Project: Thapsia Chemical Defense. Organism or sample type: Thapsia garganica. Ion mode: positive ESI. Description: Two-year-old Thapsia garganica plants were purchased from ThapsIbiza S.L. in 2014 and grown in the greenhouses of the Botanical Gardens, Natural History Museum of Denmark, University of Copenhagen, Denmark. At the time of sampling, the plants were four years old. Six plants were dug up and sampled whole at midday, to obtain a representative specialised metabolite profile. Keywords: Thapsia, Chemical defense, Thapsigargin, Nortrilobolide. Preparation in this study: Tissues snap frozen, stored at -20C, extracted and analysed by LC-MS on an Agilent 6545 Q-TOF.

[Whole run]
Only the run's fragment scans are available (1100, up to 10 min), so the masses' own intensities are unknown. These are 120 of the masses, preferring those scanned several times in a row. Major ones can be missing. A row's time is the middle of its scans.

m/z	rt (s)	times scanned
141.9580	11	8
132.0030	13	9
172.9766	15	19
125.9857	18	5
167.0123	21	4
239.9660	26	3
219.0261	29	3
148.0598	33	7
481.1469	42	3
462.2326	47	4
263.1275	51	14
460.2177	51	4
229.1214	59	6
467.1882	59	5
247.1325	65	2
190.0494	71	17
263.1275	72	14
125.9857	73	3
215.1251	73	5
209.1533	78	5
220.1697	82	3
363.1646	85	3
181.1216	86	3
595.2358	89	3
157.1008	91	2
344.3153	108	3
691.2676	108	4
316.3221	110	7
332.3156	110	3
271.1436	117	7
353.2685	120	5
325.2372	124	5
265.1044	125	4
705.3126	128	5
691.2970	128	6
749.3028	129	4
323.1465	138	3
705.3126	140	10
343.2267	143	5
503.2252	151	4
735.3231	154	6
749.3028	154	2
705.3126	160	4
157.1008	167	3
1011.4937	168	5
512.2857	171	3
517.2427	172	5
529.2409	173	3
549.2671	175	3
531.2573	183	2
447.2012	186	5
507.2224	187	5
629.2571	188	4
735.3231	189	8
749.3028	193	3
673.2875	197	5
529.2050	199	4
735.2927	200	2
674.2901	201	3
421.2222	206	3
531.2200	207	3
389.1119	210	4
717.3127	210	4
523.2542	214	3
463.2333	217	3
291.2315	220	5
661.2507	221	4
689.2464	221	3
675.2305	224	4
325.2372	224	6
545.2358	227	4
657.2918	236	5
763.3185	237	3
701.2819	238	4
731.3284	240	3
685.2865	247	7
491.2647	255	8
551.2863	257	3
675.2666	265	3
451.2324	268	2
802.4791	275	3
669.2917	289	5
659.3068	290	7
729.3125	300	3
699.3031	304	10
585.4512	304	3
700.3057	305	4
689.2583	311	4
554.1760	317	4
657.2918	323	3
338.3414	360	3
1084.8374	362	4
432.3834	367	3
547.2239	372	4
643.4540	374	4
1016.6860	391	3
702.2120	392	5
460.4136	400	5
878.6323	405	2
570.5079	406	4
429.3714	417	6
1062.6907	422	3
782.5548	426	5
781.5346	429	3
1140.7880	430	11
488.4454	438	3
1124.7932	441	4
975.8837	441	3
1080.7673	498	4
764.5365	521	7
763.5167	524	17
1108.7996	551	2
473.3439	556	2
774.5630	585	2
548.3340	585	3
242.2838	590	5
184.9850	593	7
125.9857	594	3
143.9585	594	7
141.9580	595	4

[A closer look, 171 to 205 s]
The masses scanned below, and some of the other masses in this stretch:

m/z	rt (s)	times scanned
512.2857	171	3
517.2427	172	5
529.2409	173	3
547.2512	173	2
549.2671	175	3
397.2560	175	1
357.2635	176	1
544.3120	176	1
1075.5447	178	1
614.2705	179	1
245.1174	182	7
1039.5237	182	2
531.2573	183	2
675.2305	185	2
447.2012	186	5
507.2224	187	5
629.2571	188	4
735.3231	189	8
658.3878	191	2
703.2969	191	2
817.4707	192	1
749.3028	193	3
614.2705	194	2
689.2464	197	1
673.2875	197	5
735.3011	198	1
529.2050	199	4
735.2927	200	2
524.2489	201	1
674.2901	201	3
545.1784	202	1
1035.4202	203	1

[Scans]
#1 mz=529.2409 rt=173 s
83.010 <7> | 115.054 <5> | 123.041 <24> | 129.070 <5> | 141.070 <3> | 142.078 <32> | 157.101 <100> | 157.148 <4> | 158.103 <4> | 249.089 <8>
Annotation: Ion C27H38NaO9+, likely [M+Na]+ of C27H38O9; structure open. A better scan would help confirm this.
Chance of each structure for C27H38O9 [M+Na]+: CC=C(C)C(=O)OC1C=C(C)C2C3OC(=O)C(C)(O)C3C(OC(=O)C(C)CC)CC(C)(OC(C)=O)C12: 0.10 | CC=C(C)C(=O)OC1CC2C(=C1C)C1OC(=O)C(C)(O)C1C(OC(=O)C(C)CC)CC2(C)OC(C)=O: 0.04 | something else: 0.86
Assigned peaks: 83.010 C2H4NaO2+ | 115.054 C9H7+ | 123.041 C5H8NaO2+ | 129.070 C10H9+ | 142.078 C11H10+• | 157.101 C12H13+

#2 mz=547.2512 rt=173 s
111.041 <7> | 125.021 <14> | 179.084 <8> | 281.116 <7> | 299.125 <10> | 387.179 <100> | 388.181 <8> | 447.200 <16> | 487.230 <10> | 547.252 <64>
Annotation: Ion C27H40NaO10+, likely [M+Na]+ of C27H40O10; structure open.
Assigned peaks: 111.041 C4H8NaO2+ | 125.021 C4H6NaO3+ | 179.084 C14H11+ | 487.230 C25H36NaO8+ (loss of C2H4O2) | 547.252 C27H40NaO10+ (precursor)

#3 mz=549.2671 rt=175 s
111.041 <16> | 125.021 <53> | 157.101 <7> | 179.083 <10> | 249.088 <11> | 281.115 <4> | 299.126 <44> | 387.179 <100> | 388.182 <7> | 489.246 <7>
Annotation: Tentative composition C27H42NaO10+.
Assigned peaks: 111.041 C4H8NaO2+ | 125.021 C4H6NaO3+ | 157.101 C12H13+ | 387.179 C20H28NaO6+ (loss of C7H14O4)

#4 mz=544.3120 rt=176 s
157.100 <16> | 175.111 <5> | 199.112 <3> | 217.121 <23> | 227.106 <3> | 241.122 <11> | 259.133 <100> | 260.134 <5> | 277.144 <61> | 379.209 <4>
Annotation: Ion C27H46NO10+, likely [M+NH4]+ of C27H42O10; structure open.
Assigned peaks: 157.100 C12H13+ | 175.111 C12H15O+ | 217.121 C14H17O2+ | 241.122 C16H17O2+ | 259.133 C16H19O3+ | 277.144 C16H21O4+

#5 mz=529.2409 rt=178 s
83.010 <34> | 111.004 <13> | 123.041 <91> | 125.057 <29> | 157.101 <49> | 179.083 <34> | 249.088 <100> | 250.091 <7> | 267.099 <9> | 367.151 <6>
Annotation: Tentative composition C27H38NaO9+.
Chance of each structure for C27H38O9 [M+Na]+: CC=C(C)C(=O)OC1C=C(C)C2C3OC(=O)C(C)(O)C3C(OC(=O)C(C)CC)CC(C)(OC(C)=O)C12: 0.21 | something else: 0.79
Assigned peaks: 83.010 C2H4NaO2+ | 111.004 C3H4NaO3+ | 123.041 C5H8NaO2+ | 125.057 C5H10NaO2+ | 157.101 C12H13+ | 249.088 C15H14NaO2+ | 367.151 C20H24NaO5+ (loss of C7H14O4)

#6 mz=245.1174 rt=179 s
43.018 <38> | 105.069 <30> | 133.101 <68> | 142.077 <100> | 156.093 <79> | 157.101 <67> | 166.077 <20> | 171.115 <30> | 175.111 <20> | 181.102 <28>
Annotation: Ion formula C15H17O3+; adduct and structure open.
Assigned peaks: 43.018 C2H3O+ | 105.069 C8H9+ (loss of C7H8O3) | 133.101 C10H13+ (loss of C5H4O3) | 142.077 C11H10+• | 156.093 C12H12+• | 157.101 C12H13+ (loss of C3H4O3) | 166.077 C13H10+• | 171.115 C13H15+ (loss of C2H2O3) | 175.111 C12H15O+ (loss of C3H2O2) | 181.102 C14H13+ (loss of CH2O2 + H2O)

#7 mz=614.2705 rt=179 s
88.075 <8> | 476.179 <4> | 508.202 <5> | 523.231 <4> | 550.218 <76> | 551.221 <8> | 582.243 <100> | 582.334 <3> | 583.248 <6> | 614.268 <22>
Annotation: Mass differences fit CH4O to 582.243. Small ions: 88.075 C4H10NO+. No formula scored well. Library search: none.

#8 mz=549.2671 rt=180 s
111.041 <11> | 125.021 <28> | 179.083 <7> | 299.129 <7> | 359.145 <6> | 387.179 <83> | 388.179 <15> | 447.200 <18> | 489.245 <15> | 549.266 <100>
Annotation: Appears at about the same time as scan 4, and the two masses fit one molecule, C27H42O10, as [M+NH4]+ there and [M+Na]+ here. So this ion is probably C27H42NaO10+.
Assigned peaks: 111.041 C4H8NaO2+ | 125.021 C4H6NaO3+ | 299.129 C18H19O4+ | 359.145 C18H24NaO6+ (loss of C9H18O4) | 387.179 C20H28NaO6+ (loss of C7H14O4) | 489.245 C25H38NaO8+ (loss of C2H4O2) | 549.266 C27H42NaO10+ (precursor)

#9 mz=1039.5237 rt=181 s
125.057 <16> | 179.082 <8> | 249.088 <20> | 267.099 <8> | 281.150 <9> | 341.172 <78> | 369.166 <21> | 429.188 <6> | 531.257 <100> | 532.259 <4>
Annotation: Ion formula C54H80NaO18+; adduct and structure open.
Assigned peaks: 125.057 C5H10NaO2+ | 249.088 C15H14NaO2+ | 267.099 C15H16NaO3+ | 281.150 C17H22NaO2+

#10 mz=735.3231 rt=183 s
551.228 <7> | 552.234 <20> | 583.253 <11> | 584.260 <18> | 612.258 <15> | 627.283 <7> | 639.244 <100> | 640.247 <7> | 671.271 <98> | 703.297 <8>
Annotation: Tentative formulas, best first: C39H51N4O6S2+, score 0.23. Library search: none.

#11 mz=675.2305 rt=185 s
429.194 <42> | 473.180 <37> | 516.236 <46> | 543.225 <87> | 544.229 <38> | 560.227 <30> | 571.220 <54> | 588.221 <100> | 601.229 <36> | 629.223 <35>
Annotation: Tentative composition C34H35N4O11+.
Assigned peaks: 516.236 C31H34NO6+ (loss of C3HN3O5) | 560.227 C32H34NO8+ (loss of C2HN3O3) | 601.229 C32H33N4O8+ (loss of C2H2O3) | 629.223 C33H33N4O9+ (loss of CH2O2)

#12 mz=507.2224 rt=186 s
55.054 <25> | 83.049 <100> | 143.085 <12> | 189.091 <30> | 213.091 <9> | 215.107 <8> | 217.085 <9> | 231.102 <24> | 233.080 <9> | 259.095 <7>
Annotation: Tentative composition C26H35O10+.
Assigned peaks: 55.054 C4H7+ | 83.049 C5H7O+ | 143.085 C11H11+ | 189.091 C12H13O2+ | 213.091 C14H13O2+ | 215.107 C14H15O2+ | 217.085 C13H13O3+ | 231.102 C14H15O3+ | 233.080 C13H13O4+ | 259.095 C15H15O4+

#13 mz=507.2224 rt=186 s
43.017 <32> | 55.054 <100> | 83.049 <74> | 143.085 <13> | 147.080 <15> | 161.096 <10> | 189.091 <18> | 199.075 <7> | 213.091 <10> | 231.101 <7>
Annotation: Tentative composition C26H35O10+.
Assigned peaks: 43.017 C2H3O+ | 55.054 C4H7+ | 83.049 C5H7O+ | 143.085 C11H11+ | 147.080 C10H11O+ | 161.096 C11H13O+ | 189.091 C12H13O2+ | 199.075 C13H11O2+ | 213.091 C14H13O2+ | 231.101 C14H15O3+

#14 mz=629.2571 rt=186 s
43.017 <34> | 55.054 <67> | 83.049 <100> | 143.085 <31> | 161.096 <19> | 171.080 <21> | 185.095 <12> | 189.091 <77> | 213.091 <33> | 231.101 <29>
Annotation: Tentative composition C31H42NaO12+. A better scan would help confirm this.
Assigned peaks: 43.017 C2H3O+ | 55.054 C4H7+ | 83.049 C5H7O+ | 143.085 C11H11+ | 161.096 C11H13O+ | 171.080 C12H11O+ | 185.095 C13H13O+ | 189.091 C12H13O2+ | 213.091 C14H13O2+ | 231.101 C14H15O3+

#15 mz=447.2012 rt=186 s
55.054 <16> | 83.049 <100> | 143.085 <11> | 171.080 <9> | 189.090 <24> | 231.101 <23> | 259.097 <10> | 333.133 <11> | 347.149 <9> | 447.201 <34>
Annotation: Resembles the [M+H]+ spectrum of Tifruticin, desoxy-3-dehydro-15-hydroxy (C=C1C(=O)OC2C=C(CO)C(=O)C=CC(C)(O)CC(OC(=O)C(C)=CC)C12, m/z 377.1595); the precursor differs by +C4H6O. That gives C24H30O8 ([M+H]+). The scaffold is a hypothesis.
Assigned peaks: 55.054 C4H7+ | 83.049 C5H7O+ | 143.085 C11H11+ | 171.080 C12H11O+ | 189.090 C12H13O2+ | 231.101 C14H15O3+ | 259.097 C15H15O4+ (loss of C9H16O4) | 347.149 C19H23O6+ (loss of C5H8O2) | 447.201 C24H31O8+ (precursor)

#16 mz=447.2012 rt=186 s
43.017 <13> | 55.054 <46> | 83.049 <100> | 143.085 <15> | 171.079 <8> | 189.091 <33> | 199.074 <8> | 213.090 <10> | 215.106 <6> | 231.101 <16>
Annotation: Ion C24H31O8+, likely [M+H]+ of C24H30O8; structure open.
Assigned peaks: 43.017 C2H3O+ | 55.054 C4H7+ | 83.049 C5H7O+ | 143.085 C11H11+ | 171.079 C12H11O+ | 189.091 C12H13O2+ | 199.074 C13H11O2+ | 213.090 C14H13O2+ | 215.106 C14H15O2+ | 231.101 C14H15O3+

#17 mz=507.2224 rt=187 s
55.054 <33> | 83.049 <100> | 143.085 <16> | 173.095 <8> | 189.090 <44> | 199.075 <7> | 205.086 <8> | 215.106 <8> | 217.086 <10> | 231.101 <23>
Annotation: Tentative composition C26H35O10+.
Assigned peaks: 55.054 C4H7+ | 83.049 C5H7O+ | 143.085 C11H11+ | 173.095 C12H13O+ | 189.090 C12H13O2+ | 199.075 C13H11O2+ | 205.086 C12H13O3+ | 215.106 C14H15O2+ | 217.086 C13H13O3+ | 231.101 C14H15O3+

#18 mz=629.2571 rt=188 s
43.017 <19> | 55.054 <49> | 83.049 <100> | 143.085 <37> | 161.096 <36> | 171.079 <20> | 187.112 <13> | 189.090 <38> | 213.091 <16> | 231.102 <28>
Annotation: Tentative composition C31H42NaO12+. A better scan would help confirm this.
Assigned peaks: 43.017 C2H3O+ | 55.054 C4H7+ | 83.049 C5H7O+ | 143.085 C11H11+ | 161.096 C11H13O+ | 171.079 C12H11O+ | 187.112 C13H15O+ | 189.090 C12H13O2+ | 213.091 C14H13O2+ | 231.102 C14H15O3+

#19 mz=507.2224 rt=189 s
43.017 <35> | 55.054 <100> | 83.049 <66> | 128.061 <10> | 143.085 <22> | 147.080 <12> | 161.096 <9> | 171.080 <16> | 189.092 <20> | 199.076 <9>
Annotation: Tentative composition C26H35O10+.
Assigned peaks: 43.017 C2H3O+ | 55.054 C4H7+ | 83.049 C5H7O+ | 143.085 C11H11+ | 147.080 C10H11O+ | 161.096 C11H13O+ | 171.080 C12H11O+ | 199.076 C13H11O2+

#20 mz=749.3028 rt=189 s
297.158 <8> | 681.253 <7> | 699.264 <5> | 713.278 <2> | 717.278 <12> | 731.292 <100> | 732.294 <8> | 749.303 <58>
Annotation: Tentative composition C38H45N4O12+.
Chance of each structure for C38H44N4O12 [M+H]+: COC(=O)CCc1c(C)c2cc3[nH]c(cc4nc(cc5nc(cc1[nH]2)C(O)(CCC(=O)OC)C5(C)O)C(=O)C4(C)CC(=O)OC)C(=O)C3(C)CC(=O)OC: 0.18 | something else: 0.82
Assigned peaks: 297.158 C18H21N2O2+ | 681.253 C37H37N4O9+ | 699.264 C37H39N4O10+ | 717.278 C37H41N4O11+ (loss of CH4O) | 731.292 C38H43N4O11+ (loss of H2O) | 749.303 C38H45N4O12+ (precursor)

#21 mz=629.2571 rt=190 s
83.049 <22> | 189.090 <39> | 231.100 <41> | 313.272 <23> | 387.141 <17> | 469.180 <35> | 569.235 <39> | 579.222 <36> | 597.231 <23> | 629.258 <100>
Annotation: Tentative composition C31H42NaO12+. A better scan would help confirm this.
Assigned peaks: 83.049 C5H7O+ | 189.090 C12H13O2+ | 313.272 C19H37O3+ | 469.180 C24H30NaO8+ (loss of C7H12O4) | 569.235 C29H38NaO10+ (loss of C2H4O2) | 597.231 C30H38NaO11+ (loss of CH4O) | 629.258 C31H42NaO12+ (precursor)

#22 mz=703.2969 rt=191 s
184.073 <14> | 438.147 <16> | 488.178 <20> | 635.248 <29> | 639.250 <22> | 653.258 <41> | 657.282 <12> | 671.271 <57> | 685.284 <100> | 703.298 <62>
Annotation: Mass differences fit H2O to 685.284, CH4O to 671.271. No formula scored well. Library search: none.

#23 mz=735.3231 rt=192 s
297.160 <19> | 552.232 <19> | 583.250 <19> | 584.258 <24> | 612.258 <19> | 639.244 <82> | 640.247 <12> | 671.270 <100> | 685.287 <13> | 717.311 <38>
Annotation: Mass differences fit H2O to 717.311. Tentative formulas, best first: C38H47N4O11+, score 0.16. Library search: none.

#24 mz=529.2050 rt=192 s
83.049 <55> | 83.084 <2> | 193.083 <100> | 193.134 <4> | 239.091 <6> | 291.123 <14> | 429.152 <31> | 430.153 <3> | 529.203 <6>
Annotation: Likely Neohelmanthicin A, CC=C(C)C(=O)OC(c1cc(OC)c2c(c1)OCO2)C(C)OC(=O)C(C)(O)C(C)OC(=O)C(C)=CC (C26H34O10, [M+Na]+). Class: Benzodioxoles.
Chance of each structure for C26H34O10 [M+Na]+: Neohelmanthicin A, CC=C(C)C(=O)OC(c1cc(OC)c2c(c1)OCO2)C(C)OC(=O)C(C)(O)C(C)OC(=O)C(C)=CC: 0.72 | CC=C(C)C(=O)OC(c1cc(OC)c2c(c1)OCO2)C(C)OC(=O)C(C)(OC(=O)C(C)=CC)C(C)O: 0.03 | something else: 0.25
Assigned peaks: 83.049 C5H7O+ from *C(=O)C(C)=CC | 193.083 C9H14NaO3+ | 239.091 C12H15O5+ | 291.123 C16H19O5+ from *C(C)C(OC(=O)C(C)=CC)c1cc(OC)c2c(c1)OCO2 | 529.203 C26H34NaO10+ (precursor)

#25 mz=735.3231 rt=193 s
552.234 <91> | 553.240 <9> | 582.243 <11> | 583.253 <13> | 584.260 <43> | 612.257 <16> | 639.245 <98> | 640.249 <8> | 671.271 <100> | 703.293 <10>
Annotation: Mass differences fit CH4O to 703.293. Tentative formulas, best first: C39H51N4O6S2+, score 0.27. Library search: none.

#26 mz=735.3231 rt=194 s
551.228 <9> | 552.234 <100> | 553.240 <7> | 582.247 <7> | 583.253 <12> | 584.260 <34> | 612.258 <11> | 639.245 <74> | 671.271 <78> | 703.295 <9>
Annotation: Tentative formulas, best first: C39H51N4O6S2+, score 0.23. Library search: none.

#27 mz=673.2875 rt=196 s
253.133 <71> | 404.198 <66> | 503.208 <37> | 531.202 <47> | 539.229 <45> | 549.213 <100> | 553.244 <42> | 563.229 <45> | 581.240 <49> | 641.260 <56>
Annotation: Ion C36H41N4O9+, likely [M+H]+ of C36H40N4O9; structure open.
Assigned peaks: 253.133 C16H17N2O+ | 549.213 C31H33O9+ (loss of C5H8N4) | 581.240 C33H33N4O6+ (loss of C3H8O3) | 641.260 C35H37N4O8+ (loss of CH4O)

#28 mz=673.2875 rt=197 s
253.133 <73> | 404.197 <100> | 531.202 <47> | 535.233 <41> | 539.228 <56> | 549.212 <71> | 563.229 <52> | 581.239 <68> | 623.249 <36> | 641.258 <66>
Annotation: Ion C36H41N4O9+, likely [M+H]+ of C36H40N4O9; structure open.
Assigned peaks: 253.133 C16H17N2O+ | 404.197 C24H26N3O3+ | 531.202 C31H31O8+ (loss of C5H10N4O) | 549.212 C31H33O9+ (loss of C5H8N4) | 581.239 C33H33N4O6+ (loss of C3H8O3) | 623.249 C35H35N4O7+ | 641.258 C35H37N4O8+ (loss of CH4O)

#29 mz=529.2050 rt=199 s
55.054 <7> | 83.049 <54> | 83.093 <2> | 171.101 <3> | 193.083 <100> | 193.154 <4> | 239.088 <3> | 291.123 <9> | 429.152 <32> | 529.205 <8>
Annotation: Likely Neohelmanthicin A, CC=C(C)C(=O)OC(c1cc(OC)c2c(c1)OCO2)C(C)OC(=O)C(C)(O)C(C)OC(=O)C(C)=CC (C26H34O10, [M+Na]+).
Chance of each structure for C26H34O10 [M+Na]+: Neohelmanthicin A, CC=C(C)C(=O)OC(c1cc(OC)c2c(c1)OCO2)C(C)OC(=O)C(C)(O)C(C)OC(=O)C(C)=CC: 0.73 | CC=C(C)C(=O)OC(c1cc(OC)c2c(c1)OCO2)C(C)OC(=O)C(C)(OC(=O)C(C)=CC)C(C)O: 0.03 | something else: 0.24
Assigned peaks: 55.054 C4H7+ from *C(C)=CC | 83.049 C5H7O+ from *C(=O)C(C)=CC | 193.083 C9H14NaO3+ | 291.123 C16H19O5+ from *C(C)C(OC(=O)C(C)=CC)c1cc(OC)c2c(c1)OCO2 | 529.205 C26H34NaO10+ (precursor)

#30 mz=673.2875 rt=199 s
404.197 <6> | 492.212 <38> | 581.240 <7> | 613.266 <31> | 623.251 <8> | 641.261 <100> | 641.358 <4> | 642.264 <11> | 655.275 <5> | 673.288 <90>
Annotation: Ion C36H41N4O9+, likely [M+H]+ of C36H40N4O9; structure open.
Assigned peaks: 404.197 C24H26N3O3+ | 581.240 C33H33N4O6+ (loss of C3H8O3) | 613.266 C34H37N4O7+ (loss of C2H4O2) | 623.251 C35H35N4O7+ | 641.261 C35H37N4O8+ (loss of CH4O) | 655.275 C36H39N4O8+ (loss of H2O) | 673.288 C36H41N4O9+ (precursor)

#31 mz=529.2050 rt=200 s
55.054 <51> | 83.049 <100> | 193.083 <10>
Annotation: [M+Na]+ of C26H34O10; best candidate, uncertain: Neohelmanthicin A, CC=C(C)C(=O)OC(c1cc(OC)c2c(c1)OCO2)C(C)OC(=O)C(C)(O)C(C)OC(=O)C(C)=CC.
Chance of each structure for C26H34O10 [M+Na]+: Neohelmanthicin A, CC=C(C)C(=O)OC(c1cc(OC)c2c(c1)OCO2)C(C)OC(=O)C(C)(O)C(C)OC(=O)C(C)=CC: 0.60 | something else: 0.40
Assigned peaks: 55.054 C4H7+ | 83.049 C5H7O+ | 193.083 C9H14NaO3+

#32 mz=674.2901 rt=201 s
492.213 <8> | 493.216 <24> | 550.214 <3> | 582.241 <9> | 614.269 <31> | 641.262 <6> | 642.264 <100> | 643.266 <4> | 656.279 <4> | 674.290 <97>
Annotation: Ion C36H41N4O9+, likely [M+H]+ of C36H40N4O9; structure open. The selected precursor is its M+1 isotope peak.

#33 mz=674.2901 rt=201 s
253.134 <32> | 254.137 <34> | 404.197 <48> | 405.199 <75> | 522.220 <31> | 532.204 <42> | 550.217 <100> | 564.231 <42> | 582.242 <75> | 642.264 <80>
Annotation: Ion C36H41N4O9+, likely [M+H]+ of C36H40N4O9; structure open. The selected precursor is its M+1 isotope peak.

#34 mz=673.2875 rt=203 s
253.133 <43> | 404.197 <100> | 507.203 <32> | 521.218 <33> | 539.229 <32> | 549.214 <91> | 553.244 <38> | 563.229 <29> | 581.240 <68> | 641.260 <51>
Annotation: Ion C36H41N4O9+, likely [M+H]+ of C36H40N4O9; structure open.
Assigned peaks: 253.133 C16H17N2O+ | 581.240 C33H33N4O6+ (loss of C3H8O3) | 641.260 C35H37N4O8+ (loss of CH4O)

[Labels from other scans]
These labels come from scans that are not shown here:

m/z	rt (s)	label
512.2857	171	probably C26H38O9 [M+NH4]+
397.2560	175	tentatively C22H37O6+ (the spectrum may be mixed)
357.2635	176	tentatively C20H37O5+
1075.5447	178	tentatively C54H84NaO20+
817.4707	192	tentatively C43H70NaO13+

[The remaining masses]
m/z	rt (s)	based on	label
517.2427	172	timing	probably [M+Na]+ of the molecule that gives 512.2857 (C26H38O9)
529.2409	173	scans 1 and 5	probably C27H38O9 [M+Na]+
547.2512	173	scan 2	probably C27H40O10 [M+Na]+
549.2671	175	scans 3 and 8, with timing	probably [M+Na]+ of the molecule that gives 544.3120 (C27H42O10)
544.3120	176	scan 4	probably C27H42O10 [M+NH4]+
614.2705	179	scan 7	no label
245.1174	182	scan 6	C15H17O3+
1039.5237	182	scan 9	C54H80NaO18+
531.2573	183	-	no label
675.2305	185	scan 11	tentatively C34H35N4O11+
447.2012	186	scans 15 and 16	probably C24H30O8 [M+H]+
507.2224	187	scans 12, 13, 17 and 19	tentatively C26H35O10+
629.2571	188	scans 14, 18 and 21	tentatively C31H42NaO12+
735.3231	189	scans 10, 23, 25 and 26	no label
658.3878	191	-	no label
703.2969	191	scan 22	no label
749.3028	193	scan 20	tentatively C38H45N4O12+
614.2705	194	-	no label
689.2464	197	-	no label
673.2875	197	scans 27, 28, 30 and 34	probably C36H40N4O9 [M+H]+
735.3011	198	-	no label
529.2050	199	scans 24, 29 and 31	likely Neohelmanthicin A, C26H34O10 [M+Na]+
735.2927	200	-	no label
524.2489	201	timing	probably [M+NH4]+ of the molecule that gives 529.2050 (likely Neohelmanthicin A)
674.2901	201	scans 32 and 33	perhaps an isotope peak of C36H41N4O9+
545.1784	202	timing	probably [M+K]+ of the molecule that gives 529.2050 (likely Neohelmanthicin A)
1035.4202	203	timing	probably [2M+Na]+ of the molecule that gives 529.2050 (likely Neohelmanthicin A)

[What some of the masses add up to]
- At 171 s, 2 masses probably come from one molecule, C26H38O9: 512.2857 [M+NH4]+ and 517.2427 [M+Na]+.
- At 176 s, 2 masses probably come from one molecule, C27H42O10: 544.3120 [M+NH4]+ and 549.2671 [M+Na]+.
- At 199 s, 4 masses probably come from one molecule, likely Neohelmanthicin A (C26H34O10): 529.2050 [M+Na]+, 524.2489 [M+NH4]+, 545.1784 [M+K]+ and 1035.4202 [2M+Na]+.